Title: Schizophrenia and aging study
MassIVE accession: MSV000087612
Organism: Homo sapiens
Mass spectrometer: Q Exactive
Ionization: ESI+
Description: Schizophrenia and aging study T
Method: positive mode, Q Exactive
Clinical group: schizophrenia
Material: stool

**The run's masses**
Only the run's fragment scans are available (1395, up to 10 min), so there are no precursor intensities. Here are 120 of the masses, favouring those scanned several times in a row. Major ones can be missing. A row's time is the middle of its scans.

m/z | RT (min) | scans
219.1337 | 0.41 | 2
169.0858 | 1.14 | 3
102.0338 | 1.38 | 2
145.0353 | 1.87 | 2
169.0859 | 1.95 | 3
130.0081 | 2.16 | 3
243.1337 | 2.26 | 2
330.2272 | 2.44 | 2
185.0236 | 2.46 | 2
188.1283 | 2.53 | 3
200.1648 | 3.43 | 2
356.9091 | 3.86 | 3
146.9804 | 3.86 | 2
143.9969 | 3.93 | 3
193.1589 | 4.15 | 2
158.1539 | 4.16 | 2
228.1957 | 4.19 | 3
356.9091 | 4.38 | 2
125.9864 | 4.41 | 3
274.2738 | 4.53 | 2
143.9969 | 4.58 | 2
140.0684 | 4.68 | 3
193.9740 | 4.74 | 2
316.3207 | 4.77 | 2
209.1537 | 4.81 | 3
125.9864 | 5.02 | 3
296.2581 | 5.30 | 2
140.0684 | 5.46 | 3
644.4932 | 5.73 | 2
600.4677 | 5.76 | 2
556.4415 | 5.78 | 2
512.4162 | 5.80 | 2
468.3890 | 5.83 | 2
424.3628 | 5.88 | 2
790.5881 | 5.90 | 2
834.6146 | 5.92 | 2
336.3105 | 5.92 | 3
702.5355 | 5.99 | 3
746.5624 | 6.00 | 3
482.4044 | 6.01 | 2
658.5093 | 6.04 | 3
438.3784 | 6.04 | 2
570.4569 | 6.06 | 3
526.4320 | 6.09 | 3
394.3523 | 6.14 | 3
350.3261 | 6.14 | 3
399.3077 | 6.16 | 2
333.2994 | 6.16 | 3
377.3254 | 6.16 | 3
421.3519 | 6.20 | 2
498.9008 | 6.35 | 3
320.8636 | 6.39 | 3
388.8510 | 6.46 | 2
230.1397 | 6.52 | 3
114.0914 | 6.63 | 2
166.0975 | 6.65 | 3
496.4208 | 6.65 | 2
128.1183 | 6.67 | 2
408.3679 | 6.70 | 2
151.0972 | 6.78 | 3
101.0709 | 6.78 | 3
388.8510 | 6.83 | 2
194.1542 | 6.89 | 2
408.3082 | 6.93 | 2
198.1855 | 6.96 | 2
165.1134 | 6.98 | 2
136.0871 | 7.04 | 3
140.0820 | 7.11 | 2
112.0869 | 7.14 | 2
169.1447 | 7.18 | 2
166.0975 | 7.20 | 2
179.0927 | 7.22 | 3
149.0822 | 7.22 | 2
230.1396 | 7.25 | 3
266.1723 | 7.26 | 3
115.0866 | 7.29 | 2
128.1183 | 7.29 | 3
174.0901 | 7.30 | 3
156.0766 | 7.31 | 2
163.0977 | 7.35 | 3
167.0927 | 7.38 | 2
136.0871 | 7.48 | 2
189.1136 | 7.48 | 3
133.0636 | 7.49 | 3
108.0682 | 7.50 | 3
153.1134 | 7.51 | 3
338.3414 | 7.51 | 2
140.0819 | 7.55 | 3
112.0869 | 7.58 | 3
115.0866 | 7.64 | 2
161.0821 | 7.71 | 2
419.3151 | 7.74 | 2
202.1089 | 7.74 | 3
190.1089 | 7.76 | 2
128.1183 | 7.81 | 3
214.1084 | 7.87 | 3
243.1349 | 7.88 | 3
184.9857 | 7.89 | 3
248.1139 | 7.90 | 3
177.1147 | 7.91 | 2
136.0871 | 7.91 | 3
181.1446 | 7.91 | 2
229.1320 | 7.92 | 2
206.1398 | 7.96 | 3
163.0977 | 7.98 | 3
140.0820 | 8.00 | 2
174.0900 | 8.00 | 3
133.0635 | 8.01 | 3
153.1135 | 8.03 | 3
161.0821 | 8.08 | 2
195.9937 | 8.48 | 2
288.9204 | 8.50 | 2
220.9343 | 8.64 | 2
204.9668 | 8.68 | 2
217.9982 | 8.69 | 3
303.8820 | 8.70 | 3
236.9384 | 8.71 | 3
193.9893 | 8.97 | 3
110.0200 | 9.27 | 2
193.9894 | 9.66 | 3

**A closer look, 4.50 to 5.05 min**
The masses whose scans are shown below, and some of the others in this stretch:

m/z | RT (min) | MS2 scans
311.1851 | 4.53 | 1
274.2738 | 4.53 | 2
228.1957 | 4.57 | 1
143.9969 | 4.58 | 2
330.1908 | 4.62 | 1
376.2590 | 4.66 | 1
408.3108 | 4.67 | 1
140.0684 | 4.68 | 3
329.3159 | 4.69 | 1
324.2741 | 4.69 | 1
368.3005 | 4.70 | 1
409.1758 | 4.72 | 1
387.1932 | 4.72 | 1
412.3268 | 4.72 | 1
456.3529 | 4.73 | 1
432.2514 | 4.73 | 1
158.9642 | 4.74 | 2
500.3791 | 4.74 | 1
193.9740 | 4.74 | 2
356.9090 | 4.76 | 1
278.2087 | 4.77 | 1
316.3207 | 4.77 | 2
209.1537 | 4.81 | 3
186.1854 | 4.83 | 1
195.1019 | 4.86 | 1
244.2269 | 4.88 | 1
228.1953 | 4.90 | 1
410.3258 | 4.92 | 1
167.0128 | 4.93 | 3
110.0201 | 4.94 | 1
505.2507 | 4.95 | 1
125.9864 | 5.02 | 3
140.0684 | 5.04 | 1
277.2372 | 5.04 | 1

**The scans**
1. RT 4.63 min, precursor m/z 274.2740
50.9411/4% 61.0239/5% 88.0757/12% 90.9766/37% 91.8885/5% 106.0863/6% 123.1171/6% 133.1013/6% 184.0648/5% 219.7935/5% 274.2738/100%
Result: Tentative composition C16H36NO2+.

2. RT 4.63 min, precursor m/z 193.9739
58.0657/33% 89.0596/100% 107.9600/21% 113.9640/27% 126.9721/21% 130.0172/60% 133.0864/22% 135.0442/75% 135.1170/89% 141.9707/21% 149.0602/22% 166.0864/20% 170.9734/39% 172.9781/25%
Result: No confident formula. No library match.

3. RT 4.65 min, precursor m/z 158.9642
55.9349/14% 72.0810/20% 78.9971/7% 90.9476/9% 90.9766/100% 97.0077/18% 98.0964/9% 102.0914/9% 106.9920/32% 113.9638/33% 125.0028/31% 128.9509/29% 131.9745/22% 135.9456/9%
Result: Likely salt cluster ion. This scan alone may not settle the call.

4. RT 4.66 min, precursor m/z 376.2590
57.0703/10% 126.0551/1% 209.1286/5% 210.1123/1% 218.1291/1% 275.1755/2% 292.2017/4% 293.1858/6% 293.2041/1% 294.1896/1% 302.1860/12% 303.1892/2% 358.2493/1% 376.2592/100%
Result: Likely CC(C)(C)C(=O)Nc1cc(NC(=O)C(C)(C)C)cc(NC(=O)C(C)(C)C)c1 (C21H33N3O3, [M+H]+).
Structure candidates for C21H33N3O3 [M+H]+, most likely first: CC(C)(C)C(=O)Nc1cc(NC(=O)C(C)(C)C)cc(NC(=O)C(C)(C)C)c1 0.76; other 0.24
Peak formulas, by exact mass: 57.0703 C4H9+; 126.0551 C6H8NO2+; 209.1286 C11H17N2O2+ loss of C10H17NO; 210.1123 C11H16NO3+ loss of C10H18N2; 218.1291 C12H16N3O+ loss of C9H18O2; 275.1755 C16H23N2O2+ loss of C5H11NO; 292.2017 C16H26N3O2+ loss of C5H8O; 293.1858 C16H25N2O3+ loss of C5H9N; 302.1860 C17H24N3O2+ loss of C4H10O; 358.2493 C21H32N3O2+ loss of H2O; 376.2592 precursor

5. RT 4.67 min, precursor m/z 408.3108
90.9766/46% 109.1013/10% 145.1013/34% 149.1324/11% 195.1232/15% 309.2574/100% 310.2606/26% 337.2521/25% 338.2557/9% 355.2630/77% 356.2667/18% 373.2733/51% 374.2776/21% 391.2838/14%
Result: [M+NH4]+ of C24H38O4; best candidate, uncertain: 12-Ketolithocholic acid, CC(CCC(=O)O)C1CCC2C3CCC4CC(O)CCC4(C)C3CC(=O)C12C.
Structure candidates for C24H38O4 [M+NH4]+, most likely first: 12-Ketolithocholic acid, CC(CCC(=O)O)C1CCC2C3CCC4CC(O)CCC4(C)C3CC(=O)C12C 0.55; 7beta-Hydroxy-12-oxo-5beta-cholan-24-oic Acid, CC(CCC(=O)O)C1CCC2C3C(O)CC4CCCCC4(C)C3CC(=O)C12C 0.07; 3a,7k-chenodeoxy-cholic-acid, CC(CCC(=O)O)C1CCC2C3C(=O)CC4CC(O)CCC4(C)C3CCC12C 0.06; other 0.32
Peak formulas, by exact mass: 109.1013 C8H13+; 145.1013 C11H13+; 149.1324 C11H17+; 309.2574 C23H33+; 337.2521 C24H33O+; 355.2630 C24H35O2+ loss of 2 H2O + NH3; 373.2733 C24H37O3+ loss of H2O + NH3; 391.2838 C24H39O4+ loss of NH3

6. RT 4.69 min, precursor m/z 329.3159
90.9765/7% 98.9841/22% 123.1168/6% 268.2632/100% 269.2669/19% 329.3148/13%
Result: Tentatively N,N-dimethyl-3-(tetradecanoylamino)propan-1-amine oxide, CCCCCCCCCCCCCC(=O)NCCC[N+](C)(C)[O-] or a related isomer (C19H40N2O2, [M+H]+). Likely class: Fatty Acyls.
Peak formulas, by exact mass: 123.1168 C9H15+; 268.2632 C17H34NO+ loss of C2H7NO; 329.3148 precursor

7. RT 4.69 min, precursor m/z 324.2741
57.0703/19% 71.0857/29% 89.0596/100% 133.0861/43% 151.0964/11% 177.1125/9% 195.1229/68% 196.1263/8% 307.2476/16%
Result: [M+NH4]+ of C16H34O5; best candidate, uncertain: CCCCCCCCOCCOCCOCCOCCO. Likely class: Organooxygen compounds.
Structure candidates for C16H34O5 [M+NH4]+, most likely first: CCCCCCCCOCCOCCOCCOCCO 0.64; other 0.36
Peak formulas, by exact mass: 57.0703 C4H9+; 71.0857 C5H11+; 89.0596 C4H9O2+; 133.0861 C6H13O3+; 151.0964 C6H15O4+ loss of C10H23NO; 177.1125 C8H17O4+; 195.1229 C8H19O5+ loss of C8H19N; 307.2476 C16H35O5+ loss of NH3

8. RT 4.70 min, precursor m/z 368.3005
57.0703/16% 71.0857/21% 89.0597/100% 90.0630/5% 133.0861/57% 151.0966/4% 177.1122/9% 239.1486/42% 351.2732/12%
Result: Likely 3,6,9,12,15-Pentaoxatricosan-1-ol, CCCCCCCCOCCOCCOCCOCCOCCO (C18H38O6, [M+NH4]+).
Structure candidates for C18H38O6 [M+NH4]+, most likely first: 3,6,9,12,15-Pentaoxatricosan-1-ol, CCCCCCCCOCCOCCOCCOCCOCCO 0.71; other 0.29
Peak formulas, by exact mass: 57.0703 C4H9+; 71.0857 C5H11+; 89.0597 C4H9O2+; 133.0861 C6H13O3+; 151.0966 C6H15O4+; 177.1122 C8H17O4+; 239.1486 C10H23O6+ loss of C8H19N; 351.2732 C18H39O6+ loss of NH3

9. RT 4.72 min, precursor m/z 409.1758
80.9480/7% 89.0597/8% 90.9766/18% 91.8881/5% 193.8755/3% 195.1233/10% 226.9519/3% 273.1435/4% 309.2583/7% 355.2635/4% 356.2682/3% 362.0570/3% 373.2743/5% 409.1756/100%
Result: By mass alone: 89.0597 C4H9O2+. Possible markers: 89.0597 (polyethylene glycol unit). No confident formula. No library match.

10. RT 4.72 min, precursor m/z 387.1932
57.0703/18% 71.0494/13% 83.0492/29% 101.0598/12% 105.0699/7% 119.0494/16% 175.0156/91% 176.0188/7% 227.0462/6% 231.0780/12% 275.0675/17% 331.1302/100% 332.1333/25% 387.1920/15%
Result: Tentative composition C21H27N2O5+.
Peak formulas, by exact mass: 57.0703 C4H9+; 71.0494 C4H7O+; 83.0492 C5H7O+; 101.0598 C5H9O2+; 105.0699 C8H9+; 119.0494 C8H7O+; 275.0675 C13H11N2O5+ loss of C8H16; 331.1302 C17H19N2O5+ loss of C4H8; 387.1920 precursor

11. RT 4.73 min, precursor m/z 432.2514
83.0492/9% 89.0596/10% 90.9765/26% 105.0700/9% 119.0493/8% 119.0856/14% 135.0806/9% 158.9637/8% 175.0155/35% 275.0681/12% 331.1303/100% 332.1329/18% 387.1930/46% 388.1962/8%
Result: Mass differences fit C2H7N to 387.1930. By mass alone: 135.0806 C9H11O+, 119.0856 C9H11+, 105.0700 C8H9+, 89.0596 C4H9O2+, 83.0492 C5H7O+. Tentative formulas, best first: C21H39NO6P+ 0.08. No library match.

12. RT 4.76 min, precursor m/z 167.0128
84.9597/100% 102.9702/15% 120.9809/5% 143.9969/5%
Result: Likely inorganic or metal-containing ion.

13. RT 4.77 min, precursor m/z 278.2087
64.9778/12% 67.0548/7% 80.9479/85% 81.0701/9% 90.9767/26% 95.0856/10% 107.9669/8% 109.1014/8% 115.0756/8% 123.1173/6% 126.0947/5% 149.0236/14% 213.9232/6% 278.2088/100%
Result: Ion formula C15H29NNaO2+; adduct and structure open. Another ion of the same compound would help confirm this.

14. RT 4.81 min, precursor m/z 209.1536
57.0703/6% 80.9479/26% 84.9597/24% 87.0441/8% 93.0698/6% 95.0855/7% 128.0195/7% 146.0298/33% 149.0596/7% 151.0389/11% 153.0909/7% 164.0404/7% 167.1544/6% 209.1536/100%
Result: Tentative composition C13H21O2+. This scan alone may not settle the call.

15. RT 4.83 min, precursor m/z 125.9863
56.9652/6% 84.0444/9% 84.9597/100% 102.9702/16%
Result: Likely calcium adduct ion: CaC3H4NO2+.

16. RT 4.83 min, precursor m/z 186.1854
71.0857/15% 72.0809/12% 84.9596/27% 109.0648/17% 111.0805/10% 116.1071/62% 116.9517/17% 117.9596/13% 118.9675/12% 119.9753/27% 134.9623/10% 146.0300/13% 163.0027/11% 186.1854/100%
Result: C11H24NO+; most likely C11H23NO as [M+H]+. No structure assigned.

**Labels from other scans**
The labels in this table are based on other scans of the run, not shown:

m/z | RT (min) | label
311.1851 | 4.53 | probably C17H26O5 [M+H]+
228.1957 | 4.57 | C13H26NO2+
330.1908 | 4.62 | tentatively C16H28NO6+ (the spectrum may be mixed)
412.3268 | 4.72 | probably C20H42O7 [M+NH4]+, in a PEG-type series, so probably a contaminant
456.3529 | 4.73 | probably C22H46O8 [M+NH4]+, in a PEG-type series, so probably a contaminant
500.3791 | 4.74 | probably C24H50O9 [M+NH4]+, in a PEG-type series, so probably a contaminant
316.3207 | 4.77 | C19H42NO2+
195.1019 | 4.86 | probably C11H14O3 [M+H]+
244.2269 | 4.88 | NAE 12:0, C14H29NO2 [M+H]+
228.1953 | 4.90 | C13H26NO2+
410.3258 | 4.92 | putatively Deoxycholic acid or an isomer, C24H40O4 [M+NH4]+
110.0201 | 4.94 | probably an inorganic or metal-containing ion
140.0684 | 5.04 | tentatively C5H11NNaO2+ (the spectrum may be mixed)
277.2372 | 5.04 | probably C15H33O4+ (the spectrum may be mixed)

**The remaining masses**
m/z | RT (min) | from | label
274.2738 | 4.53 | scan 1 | tentatively C16H36NO2+
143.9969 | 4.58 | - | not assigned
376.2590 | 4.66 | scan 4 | likely CC(C)(C)C(=O)Nc1cc(NC(=O)C(C)(C)C)cc(NC(=O)C(C)(C)C)c1, C21H33N3O3 [M+H]+, usually a lab contaminant
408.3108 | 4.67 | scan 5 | tentatively 12-Ketolithocholic acid, C24H38O4 [M+NH4]+
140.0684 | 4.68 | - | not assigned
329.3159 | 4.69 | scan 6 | tentatively N,N-dimethyl-3-(tetradecanoylamino)propan-1-amine oxide or an isomer, C19H40N2O2 [M+H]+, usually a lab contaminant
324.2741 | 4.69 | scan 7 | tentatively CCCCCCCCOCCOCCOCCOCCO, C16H34O5 [M+NH4]+, usually a lab contaminant
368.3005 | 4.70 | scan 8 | likely 3,6,9,12,15-Pentaoxatricosan-1-ol, C18H38O6 [M+NH4]+, usually a lab contaminant
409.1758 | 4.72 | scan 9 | not assigned
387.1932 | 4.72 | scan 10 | tentatively C21H27N2O5+
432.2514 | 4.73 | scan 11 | not assigned
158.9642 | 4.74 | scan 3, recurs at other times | probably a salt cluster ion (perhaps background, or a peak's tail)
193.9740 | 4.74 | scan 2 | not assigned
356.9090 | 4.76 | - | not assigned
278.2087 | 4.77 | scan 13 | probably C15H29NNaO2+
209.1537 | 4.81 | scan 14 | tentatively C13H21O2+
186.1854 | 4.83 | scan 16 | probably C11H23NO [M+H]+
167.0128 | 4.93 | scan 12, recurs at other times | probably an inorganic or metal-containing ion (perhaps background, or a peak's tail)
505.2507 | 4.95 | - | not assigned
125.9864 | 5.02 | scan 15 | probably a calcium adduct ion